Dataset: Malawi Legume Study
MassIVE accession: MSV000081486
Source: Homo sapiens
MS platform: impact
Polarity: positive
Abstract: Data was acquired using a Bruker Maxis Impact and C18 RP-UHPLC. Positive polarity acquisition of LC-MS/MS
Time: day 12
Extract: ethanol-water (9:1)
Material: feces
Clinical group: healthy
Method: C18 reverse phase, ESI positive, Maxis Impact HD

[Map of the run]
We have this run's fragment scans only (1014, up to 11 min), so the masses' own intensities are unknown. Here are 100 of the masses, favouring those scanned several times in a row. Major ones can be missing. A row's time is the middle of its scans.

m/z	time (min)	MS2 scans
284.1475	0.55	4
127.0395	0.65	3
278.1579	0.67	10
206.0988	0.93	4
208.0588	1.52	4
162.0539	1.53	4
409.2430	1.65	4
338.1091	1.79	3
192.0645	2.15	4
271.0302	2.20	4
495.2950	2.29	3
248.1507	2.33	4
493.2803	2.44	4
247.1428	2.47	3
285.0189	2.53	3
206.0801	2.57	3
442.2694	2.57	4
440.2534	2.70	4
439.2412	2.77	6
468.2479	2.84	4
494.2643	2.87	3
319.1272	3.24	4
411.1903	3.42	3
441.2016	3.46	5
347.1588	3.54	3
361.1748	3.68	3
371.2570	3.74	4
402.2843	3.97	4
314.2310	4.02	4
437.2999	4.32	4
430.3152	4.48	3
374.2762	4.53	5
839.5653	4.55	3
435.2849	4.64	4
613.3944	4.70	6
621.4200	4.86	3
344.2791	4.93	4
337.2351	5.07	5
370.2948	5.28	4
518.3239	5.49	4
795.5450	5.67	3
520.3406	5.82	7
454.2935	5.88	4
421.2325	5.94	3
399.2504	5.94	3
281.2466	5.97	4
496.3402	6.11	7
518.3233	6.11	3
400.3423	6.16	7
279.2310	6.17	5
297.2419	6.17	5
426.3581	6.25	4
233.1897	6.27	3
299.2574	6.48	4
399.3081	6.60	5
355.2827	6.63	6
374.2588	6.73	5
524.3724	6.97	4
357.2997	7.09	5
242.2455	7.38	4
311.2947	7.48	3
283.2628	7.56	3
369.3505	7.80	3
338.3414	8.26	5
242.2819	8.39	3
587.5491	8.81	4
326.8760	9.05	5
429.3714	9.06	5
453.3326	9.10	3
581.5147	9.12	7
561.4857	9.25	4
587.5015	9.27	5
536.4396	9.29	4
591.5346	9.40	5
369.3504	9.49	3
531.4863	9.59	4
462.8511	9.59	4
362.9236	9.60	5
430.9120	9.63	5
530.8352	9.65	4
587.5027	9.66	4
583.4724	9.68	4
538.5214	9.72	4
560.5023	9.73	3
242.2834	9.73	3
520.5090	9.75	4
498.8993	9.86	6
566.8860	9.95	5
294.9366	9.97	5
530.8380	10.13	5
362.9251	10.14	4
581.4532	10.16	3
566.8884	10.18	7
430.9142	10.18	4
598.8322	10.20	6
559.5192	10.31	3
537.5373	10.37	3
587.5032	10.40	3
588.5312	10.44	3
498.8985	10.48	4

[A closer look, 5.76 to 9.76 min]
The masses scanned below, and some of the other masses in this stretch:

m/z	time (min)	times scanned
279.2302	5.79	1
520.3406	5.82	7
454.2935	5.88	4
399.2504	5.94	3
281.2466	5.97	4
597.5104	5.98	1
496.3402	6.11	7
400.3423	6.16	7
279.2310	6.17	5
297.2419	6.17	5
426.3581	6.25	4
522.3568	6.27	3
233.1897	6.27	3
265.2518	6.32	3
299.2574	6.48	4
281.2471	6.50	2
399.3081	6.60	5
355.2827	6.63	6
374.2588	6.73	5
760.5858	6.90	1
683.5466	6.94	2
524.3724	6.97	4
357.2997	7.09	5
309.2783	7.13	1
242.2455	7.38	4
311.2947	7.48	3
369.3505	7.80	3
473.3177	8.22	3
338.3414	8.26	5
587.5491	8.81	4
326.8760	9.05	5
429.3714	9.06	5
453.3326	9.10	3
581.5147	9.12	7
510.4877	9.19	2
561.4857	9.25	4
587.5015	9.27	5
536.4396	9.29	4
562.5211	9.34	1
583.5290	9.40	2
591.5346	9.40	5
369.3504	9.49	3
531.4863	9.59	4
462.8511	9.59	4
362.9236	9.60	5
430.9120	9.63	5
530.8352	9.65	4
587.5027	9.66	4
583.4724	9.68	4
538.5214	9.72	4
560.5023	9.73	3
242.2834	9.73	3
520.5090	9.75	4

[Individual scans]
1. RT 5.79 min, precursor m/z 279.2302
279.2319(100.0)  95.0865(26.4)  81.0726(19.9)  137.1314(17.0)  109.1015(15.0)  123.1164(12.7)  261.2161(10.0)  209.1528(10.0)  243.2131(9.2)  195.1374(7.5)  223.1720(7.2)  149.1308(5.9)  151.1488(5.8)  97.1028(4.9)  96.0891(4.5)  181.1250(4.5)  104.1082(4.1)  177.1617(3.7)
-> The ion is C18H31O2+. Likely class: Fatty Acyls.
Peaks: 279.2319 C18H31O2+ (precursor) | 209.1528 C13H21O2+ (C5H10 lost) | 195.1374 C12H19O2+ (C6H12 lost) | 177.1617 C13H21+ (C5H10O2 lost) | 151.1488 C11H19+ (C7H12O2 lost) | 149.1308 C11H17+ (C7H14O2 lost) | 137.1314 C10H17+ (C8H14O2 lost) | 123.1164 C9H15+ (C9H16O2 lost) | 109.1015 C8H13+ (C10H18O2 lost) | 95.0865 C7H11+ (C11H20O2 lost)

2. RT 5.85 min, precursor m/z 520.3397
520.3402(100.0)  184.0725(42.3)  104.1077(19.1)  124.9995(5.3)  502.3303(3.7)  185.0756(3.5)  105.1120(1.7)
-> LPC 18:2, C26H50NO7P, [M+H]+; lysophosphatidylcholine by its class-specific fragments. Double-bond position and branching are not determined.
Peaks: 520.3402 C26H51NO7P+ (precursor) | 502.3303 C26H49NO6P+ (H2O lost) | 184.0725 C5H15NO4P+ | 124.9995 C2H6O4P+ | 104.1077 C5H14NO+

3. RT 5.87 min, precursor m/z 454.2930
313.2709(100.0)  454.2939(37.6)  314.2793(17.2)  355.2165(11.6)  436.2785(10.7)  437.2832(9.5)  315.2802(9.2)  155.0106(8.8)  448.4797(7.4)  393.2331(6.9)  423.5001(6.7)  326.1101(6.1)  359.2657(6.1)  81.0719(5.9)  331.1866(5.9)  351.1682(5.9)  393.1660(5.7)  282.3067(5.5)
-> LPE 16:0, C21H44NO7P, [M+H]+; lysophosphatidylethanolamine by its class-specific fragments. The spectrum gives chain length, not branching or attachment site.
Peaks: 454.2939 C21H45NO7P+ (precursor) | 436.2785 C21H43NO6P+ (H2O lost) | 331.1866 C13H32O7P+ (C8H13N lost) | 313.2709 C19H37O3+ (C2H8NO4P lost) | 155.0106 C3H8O5P+

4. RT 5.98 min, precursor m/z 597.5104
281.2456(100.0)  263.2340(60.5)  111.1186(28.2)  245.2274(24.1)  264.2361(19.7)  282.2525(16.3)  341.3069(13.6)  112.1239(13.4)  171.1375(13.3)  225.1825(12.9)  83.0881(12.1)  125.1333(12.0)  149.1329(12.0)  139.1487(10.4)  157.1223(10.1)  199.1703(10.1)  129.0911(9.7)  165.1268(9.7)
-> The ion is C36H69O6+.
Peaks: 341.3069 C21H41O3+ | 281.2456 C18H33O2+ | 263.2340 C18H31O+ | 245.2274 C18H29+ | 225.1825 C14H25O2+ | 199.1703 C12H23O2+ | 171.1375 C10H19O2+ | 165.1268 C11H17O+ | 157.1223 C9H17O2+ | 149.1329 C11H17+ | 139.1487 C10H19+ | 129.0911 C7H13O2+ | 125.1333 C9H17+

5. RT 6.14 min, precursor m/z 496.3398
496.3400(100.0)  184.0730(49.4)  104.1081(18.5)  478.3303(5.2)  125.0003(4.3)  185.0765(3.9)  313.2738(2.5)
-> [M+H]+ of LPC 16:0, C24H50NO7P (rule-based lipid annotation). The spectrum gives chain length, not branching or attachment site.
Peaks: 496.3400 C24H51NO7P+ (precursor) | 478.3303 C24H49NO6P+ (H2O lost) | 313.2738 C19H37O3+ (C5H14NO4P lost) | 184.0730 C5H15NO4P+ | 125.0003 C2H6O4P+ | 104.1081 C5H14NO+

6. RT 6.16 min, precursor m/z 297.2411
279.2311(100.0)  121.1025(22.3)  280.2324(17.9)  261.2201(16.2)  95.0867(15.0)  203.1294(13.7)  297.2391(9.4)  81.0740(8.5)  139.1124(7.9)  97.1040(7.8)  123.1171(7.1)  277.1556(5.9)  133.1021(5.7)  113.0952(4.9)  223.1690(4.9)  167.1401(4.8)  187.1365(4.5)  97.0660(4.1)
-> The ion is C18H33O3+.
Peaks: 297.2391 C18H33O3+ (precursor) | 279.2311 C18H31O2+ (H2O lost) | 261.2201 C18H29O+ (2 H2O lost) | 223.1690 C14H23O2+ (C4H10O lost) | 139.1124 C9H15O+ (C9H18O2 lost) | 133.1021 C10H13+ | 123.1171 C9H15+ (C9H18O3 lost) | 121.1025 C9H13+ (C9H20O3 lost) | 113.0952 C7H13O+ (C11H20O2 lost) | 97.0660 C6H9O+ | 95.0867 C7H11+

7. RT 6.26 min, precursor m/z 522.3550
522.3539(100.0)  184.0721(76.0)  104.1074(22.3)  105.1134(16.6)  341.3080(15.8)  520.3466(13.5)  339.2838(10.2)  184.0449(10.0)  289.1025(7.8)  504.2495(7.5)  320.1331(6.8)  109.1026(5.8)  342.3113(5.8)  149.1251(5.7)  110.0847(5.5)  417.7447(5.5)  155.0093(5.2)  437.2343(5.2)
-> [M+H]+ of LPC 18:1, C26H52NO7P (rule-based lipid annotation).
Peaks: 184.0721 C5H15NO4P+ | 155.0093 C3H8O5P+ | 109.1026 C8H13+ | 104.1074 C5H14NO+

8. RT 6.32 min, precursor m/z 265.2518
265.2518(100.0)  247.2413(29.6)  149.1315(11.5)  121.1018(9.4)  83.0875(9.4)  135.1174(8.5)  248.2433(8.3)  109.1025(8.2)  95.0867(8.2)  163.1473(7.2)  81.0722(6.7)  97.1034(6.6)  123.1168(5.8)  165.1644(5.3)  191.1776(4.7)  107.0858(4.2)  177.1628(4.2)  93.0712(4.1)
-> Tentative composition C18H33O+.
Peaks: 265.2518 C18H33O+ (precursor) | 247.2413 C18H31+ (H2O lost) | 191.1776 C14H23+ (C4H10O lost) | 177.1628 C13H21+ (C5H12O lost) | 165.1644 C12H21+ (C6H12O lost) | 163.1473 C12H19+ (C6H14O lost) | 149.1315 C11H17+ (C7H16O lost) | 135.1174 C10H15+ (C8H18O lost) | 123.1168 C9H15+ (C9H18O lost) | 121.1018 C9H13+ (C9H20O lost) | 109.1025 C8H13+ (C10H20O lost) | 107.0858 C8H11+ (C10H22O lost) | 95.0867 C7H11+ (C11H22O lost) | 93.0712 C7H9+ (C11H24O lost)

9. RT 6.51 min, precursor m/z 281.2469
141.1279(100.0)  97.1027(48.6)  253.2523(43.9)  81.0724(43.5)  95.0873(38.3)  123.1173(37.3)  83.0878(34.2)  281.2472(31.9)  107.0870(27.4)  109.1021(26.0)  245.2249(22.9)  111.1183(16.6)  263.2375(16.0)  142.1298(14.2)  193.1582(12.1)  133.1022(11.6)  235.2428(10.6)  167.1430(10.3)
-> The ion is C18H33O2+.
Peaks: 281.2472 C18H33O2+ (precursor) | 263.2375 C18H31O+ (H2O lost) | 253.2523 C17H33O+ (CO lost) | 245.2249 C18H29+ (2 H2O lost) | 235.2428 C17H31+ (CH2O2 lost) | 193.1582 C13H21O+ (C5H12O lost) | 167.1430 C11H19O+ (C7H14O lost) | 141.1279 C9H17O+ (C9H16O lost) | 133.1022 C10H13+ | 123.1173 C9H15+ (C9H18O2 lost) | 111.1183 C8H15+ (C10H18O2 lost) | 109.1021 C8H13+ (C10H20O2 lost) | 107.0870 C8H11+ (C10H22O2 lost)

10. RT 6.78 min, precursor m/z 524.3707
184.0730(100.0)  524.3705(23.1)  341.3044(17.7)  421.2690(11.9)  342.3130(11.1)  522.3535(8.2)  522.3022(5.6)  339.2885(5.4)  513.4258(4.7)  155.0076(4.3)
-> The ion is C26H55NO7P+. Likely class: Glycerophospholipids.
Peaks: 524.3705 C26H55NO7P+ (precursor) | 421.2690 C21H42O6P+ (C5H13NO lost) | 342.3130 C24H40N+ | 341.3044 C21H41O3+ (C5H14NO4P lost) | 339.2885 C21H39O3+ | 184.0730 C5H15NO4P+

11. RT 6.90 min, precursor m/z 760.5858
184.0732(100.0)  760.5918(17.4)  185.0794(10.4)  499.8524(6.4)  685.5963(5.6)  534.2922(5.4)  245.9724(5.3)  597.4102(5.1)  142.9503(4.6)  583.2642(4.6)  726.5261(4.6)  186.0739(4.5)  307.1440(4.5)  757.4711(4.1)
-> [M+H]+ of PC 34:1, C42H82NO8P (rule-based lipid annotation). Only the total of carbons and double bonds is known.
Peaks: 760.5918 C42H83NO8P+ (precursor) | 307.1440 C17H24O3P+ | 186.0739 C8H12NO4+ | 184.0732 C5H15NO4P+

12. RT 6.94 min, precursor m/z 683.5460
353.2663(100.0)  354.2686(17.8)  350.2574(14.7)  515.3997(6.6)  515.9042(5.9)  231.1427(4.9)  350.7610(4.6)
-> The ion is C38H76NaO8+.

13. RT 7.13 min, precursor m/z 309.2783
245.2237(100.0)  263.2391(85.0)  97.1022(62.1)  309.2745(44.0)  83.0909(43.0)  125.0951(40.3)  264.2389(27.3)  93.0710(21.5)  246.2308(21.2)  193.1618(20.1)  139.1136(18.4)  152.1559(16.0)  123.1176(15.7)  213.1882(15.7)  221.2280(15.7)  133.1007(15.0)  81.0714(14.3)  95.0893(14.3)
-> The ion is C20H37O2+.
Peaks: 263.2391 C18H31O+ (C2H6O lost) | 245.2237 C18H29+ | 221.2280 C16H29+ (C4H8O2 lost) | 133.1007 C10H13+ | 125.0951 C8H13O+ (C12H24O lost) | 123.1176 C9H15+ (C11H22O2 lost) | 97.1022 C7H13+ | 93.0710 C7H9+

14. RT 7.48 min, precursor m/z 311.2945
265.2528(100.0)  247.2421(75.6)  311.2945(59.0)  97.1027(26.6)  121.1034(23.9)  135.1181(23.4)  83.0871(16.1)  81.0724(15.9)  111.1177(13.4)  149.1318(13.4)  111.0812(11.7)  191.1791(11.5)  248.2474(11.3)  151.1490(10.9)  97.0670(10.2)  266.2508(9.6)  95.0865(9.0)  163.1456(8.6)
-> Ion C20H39O2+, likely [M+H]+ of C20H38O2; structure open.
Peaks: 311.2945 C20H39O2+ (precursor) | 265.2528 C18H33O+ (C2H6O lost) | 247.2421 C18H31+ | 151.1490 C11H19+ (C9H20O2 lost) | 149.1318 C11H17+ | 135.1181 C10H15+ | 111.1177 C8H15+ | 111.0812 C7H11O+ | 97.1027 C7H13+ | 95.0865 C7H11+

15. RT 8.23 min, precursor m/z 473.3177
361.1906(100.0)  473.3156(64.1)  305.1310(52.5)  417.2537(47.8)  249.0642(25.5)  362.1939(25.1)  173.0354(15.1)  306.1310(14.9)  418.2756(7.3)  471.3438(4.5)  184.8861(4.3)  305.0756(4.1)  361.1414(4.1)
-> Ion C29H46O3P+, likely [M+H]+ of C29H45O3P; structure open.
Ranked candidates for C29H45O3P [M+H]+: CC(C)(C)c1ccc(OP(C)(=O)Oc2ccc(C(C)(C)C)cc2C(C)(C)C)c(C(C)(C)C)c1 25% | bis(2,4-ditert-butylphenyl) methyl phosphite, COP(Oc1ccc(C(C)(C)C)cc1C(C)(C)C)Oc1ccc(C(C)(C)C)cc1C(C)(C)C 14% | Cc1cc(C(C)(C)C)c(OP(O)Oc2ccc(C(C)(C)C)cc2C(C)(C)C)c(C(C)(C)C)c1 11% | not listed 50%
Peaks: 473.3156 C29H46O3P+ (precursor) | 417.2537 C25H38O3P+ (C4H8 lost) | 361.1906 C21H30O3P+ (C8H16 lost) | 305.1310 C17H22O3P+ (C12H24 lost) | 173.0354 C7H10O3P+

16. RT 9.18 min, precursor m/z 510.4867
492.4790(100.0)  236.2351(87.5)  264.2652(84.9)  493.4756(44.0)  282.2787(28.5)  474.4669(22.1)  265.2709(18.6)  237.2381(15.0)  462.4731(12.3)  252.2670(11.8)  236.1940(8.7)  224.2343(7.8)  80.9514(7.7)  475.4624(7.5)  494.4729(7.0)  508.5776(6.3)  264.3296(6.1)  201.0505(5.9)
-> Fragments are those of a ceramide. Mass fits Cer 32:1;O2, C32H63NO3, as [M+H]+.
Peaks: 492.4790 C32H62NO2+ (H2O lost) | 474.4669 C32H60NO+ (2 H2O lost) | 282.2787 C18H36NO+ | 252.2670 C17H34N+ | 236.2351 C16H30N+

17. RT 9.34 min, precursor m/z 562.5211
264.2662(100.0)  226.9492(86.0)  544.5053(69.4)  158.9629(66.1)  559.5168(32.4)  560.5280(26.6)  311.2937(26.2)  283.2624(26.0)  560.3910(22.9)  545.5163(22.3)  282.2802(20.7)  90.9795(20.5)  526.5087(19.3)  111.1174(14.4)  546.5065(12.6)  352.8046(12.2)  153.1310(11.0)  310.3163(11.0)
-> ceramide; Cer 18:1;O2/18:2; C36H67NO3; [M+H]+. Double-bond positions are not determined.
Peaks: 544.5053 C36H66NO2+ (H2O lost) | 311.2937 C20H39O2+ | 283.2624 C18H35O2+ | 282.2802 C18H36NO+ | 264.2662 C18H34N+ | 111.1174 C8H15+

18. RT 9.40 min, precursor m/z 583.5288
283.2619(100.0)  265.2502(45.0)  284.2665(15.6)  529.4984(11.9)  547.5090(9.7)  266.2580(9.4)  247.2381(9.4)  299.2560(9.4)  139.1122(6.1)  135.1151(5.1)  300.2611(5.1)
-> Ion C36H71O5+, likely [M+H]+ of C36H70O5; structure open. Likely class: Fatty Acyls.
Ranked candidates for C36H70O5 [M+H]+: 12-(12-hydroxyoctadecanoyloxy)octadecanoic acid, CCCCCCC(O)CCCCCCCCCCC(=O)OC(CCCCCC)CCCCCCCCCCC(=O)O 13% | 12-(7-hydroxyoctadecanoyloxy)octadecanoic acid, CCCCCCCCCCCC(O)CCCCCC(=O)OC(CCCCCC)CCCCCCCCCCC(=O)O 6% | not listed 81%
Peaks: 547.5090 C36H67O3+ (2 H2O lost) | 529.4984 C36H65O2+ (3 H2O lost) | 299.2560 C18H35O3+ | 283.2619 C18H35O2+ | 265.2502 C18H33O+ | 139.1122 C9H15O+ | 135.1151 C10H15+

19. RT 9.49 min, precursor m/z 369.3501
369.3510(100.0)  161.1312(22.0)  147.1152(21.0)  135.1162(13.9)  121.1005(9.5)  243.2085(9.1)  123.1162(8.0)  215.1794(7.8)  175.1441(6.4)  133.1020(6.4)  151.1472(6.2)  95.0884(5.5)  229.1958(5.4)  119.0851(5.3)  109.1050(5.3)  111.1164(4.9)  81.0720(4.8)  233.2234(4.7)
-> The ion is C27H45+. Likely class: Steroids and steroid derivatives.
Peaks: 369.3510 C27H45+ (precursor) | 243.2085 C18H27+ (C9H18 lost) | 229.1958 C17H25+ (C10H20 lost) | 215.1794 C16H23+ (C11H22 lost) | 161.1312 C12H17+ | 151.1472 C11H19+ | 147.1152 C11H15+ | 135.1162 C10H15+ | 133.1020 C10H13+ | 123.1162 C9H15+ | 121.1005 C9H13+ | 119.0851 C9H11+ | 111.1164 C8H15+

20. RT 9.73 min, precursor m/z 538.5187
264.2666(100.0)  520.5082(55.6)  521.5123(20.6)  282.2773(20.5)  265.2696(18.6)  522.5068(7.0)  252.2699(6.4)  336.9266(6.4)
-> ceramide; Cer 18:1;O2/16:0; C34H67NO3; [M+H]+.
Peaks: 520.5082 C34H66NO2+ (H2O lost) | 282.2773 C18H36NO+ | 264.2666 C18H34N+ | 252.2699 C17H34N+

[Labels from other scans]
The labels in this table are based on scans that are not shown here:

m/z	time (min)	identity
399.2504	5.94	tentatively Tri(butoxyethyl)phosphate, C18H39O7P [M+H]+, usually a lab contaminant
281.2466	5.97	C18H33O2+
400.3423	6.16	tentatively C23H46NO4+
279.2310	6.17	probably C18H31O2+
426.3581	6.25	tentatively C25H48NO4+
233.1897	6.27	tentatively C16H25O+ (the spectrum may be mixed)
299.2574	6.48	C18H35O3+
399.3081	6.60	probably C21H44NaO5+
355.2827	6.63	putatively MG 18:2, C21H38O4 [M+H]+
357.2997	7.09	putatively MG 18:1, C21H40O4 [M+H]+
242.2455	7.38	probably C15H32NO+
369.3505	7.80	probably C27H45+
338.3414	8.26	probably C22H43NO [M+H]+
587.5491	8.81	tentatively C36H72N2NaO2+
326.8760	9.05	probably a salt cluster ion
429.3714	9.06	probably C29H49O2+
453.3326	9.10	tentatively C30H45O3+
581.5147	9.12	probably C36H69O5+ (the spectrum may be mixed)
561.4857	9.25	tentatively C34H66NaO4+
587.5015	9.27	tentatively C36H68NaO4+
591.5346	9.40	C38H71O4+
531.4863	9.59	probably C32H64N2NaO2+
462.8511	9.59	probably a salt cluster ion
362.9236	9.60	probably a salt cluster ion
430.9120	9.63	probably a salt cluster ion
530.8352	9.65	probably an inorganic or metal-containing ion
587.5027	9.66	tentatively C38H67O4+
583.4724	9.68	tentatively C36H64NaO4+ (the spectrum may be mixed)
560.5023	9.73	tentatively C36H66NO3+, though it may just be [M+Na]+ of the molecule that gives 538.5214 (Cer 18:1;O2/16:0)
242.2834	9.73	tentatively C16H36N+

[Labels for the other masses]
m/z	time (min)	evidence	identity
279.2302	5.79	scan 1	C18H31O2+
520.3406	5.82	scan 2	LPC 18:2, C26H50NO7P [M+H]+
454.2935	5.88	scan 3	LPE 16:0, C21H44NO7P [M+H]+
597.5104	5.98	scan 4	C36H69O6+
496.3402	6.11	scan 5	LPC 16:0, C24H50NO7P [M+H]+
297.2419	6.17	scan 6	C18H33O3+
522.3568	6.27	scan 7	LPC 18:1, C26H52NO7P [M+H]+
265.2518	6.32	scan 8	tentatively C18H33O+
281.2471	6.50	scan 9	C18H33O2+
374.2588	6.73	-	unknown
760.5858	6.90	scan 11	PC 34:1, C42H82NO8P [M+H]+
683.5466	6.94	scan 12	C38H76NaO8+
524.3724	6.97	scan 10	C26H55NO7P+
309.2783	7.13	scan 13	C20H37O2+
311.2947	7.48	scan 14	probably C20H38O2 [M+H]+
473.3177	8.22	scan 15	probably C29H45O3P [M+H]+
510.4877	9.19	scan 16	Cer 32:1;O2, C32H63NO3 [M+H]+
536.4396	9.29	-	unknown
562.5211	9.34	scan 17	Cer 18:1;O2/18:2, C36H67NO3 [M+H]+
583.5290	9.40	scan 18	probably C36H70O5 [M+H]+
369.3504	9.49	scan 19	C27H45+
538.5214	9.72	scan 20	Cer 18:1;O2/16:0, C34H67NO3 [M+H]+
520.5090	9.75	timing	probably [M+H-H2O]+ of the molecule that gives 538.5214 (Cer 18:1;O2/16:0)

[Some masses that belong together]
- At 9.72 min, 2 masses probably come from one molecule, Cer 18:1;O2/16:0 (C34H67NO3): 538.5214 [M+H]+ and 520.5090 [M+H-H2O]+.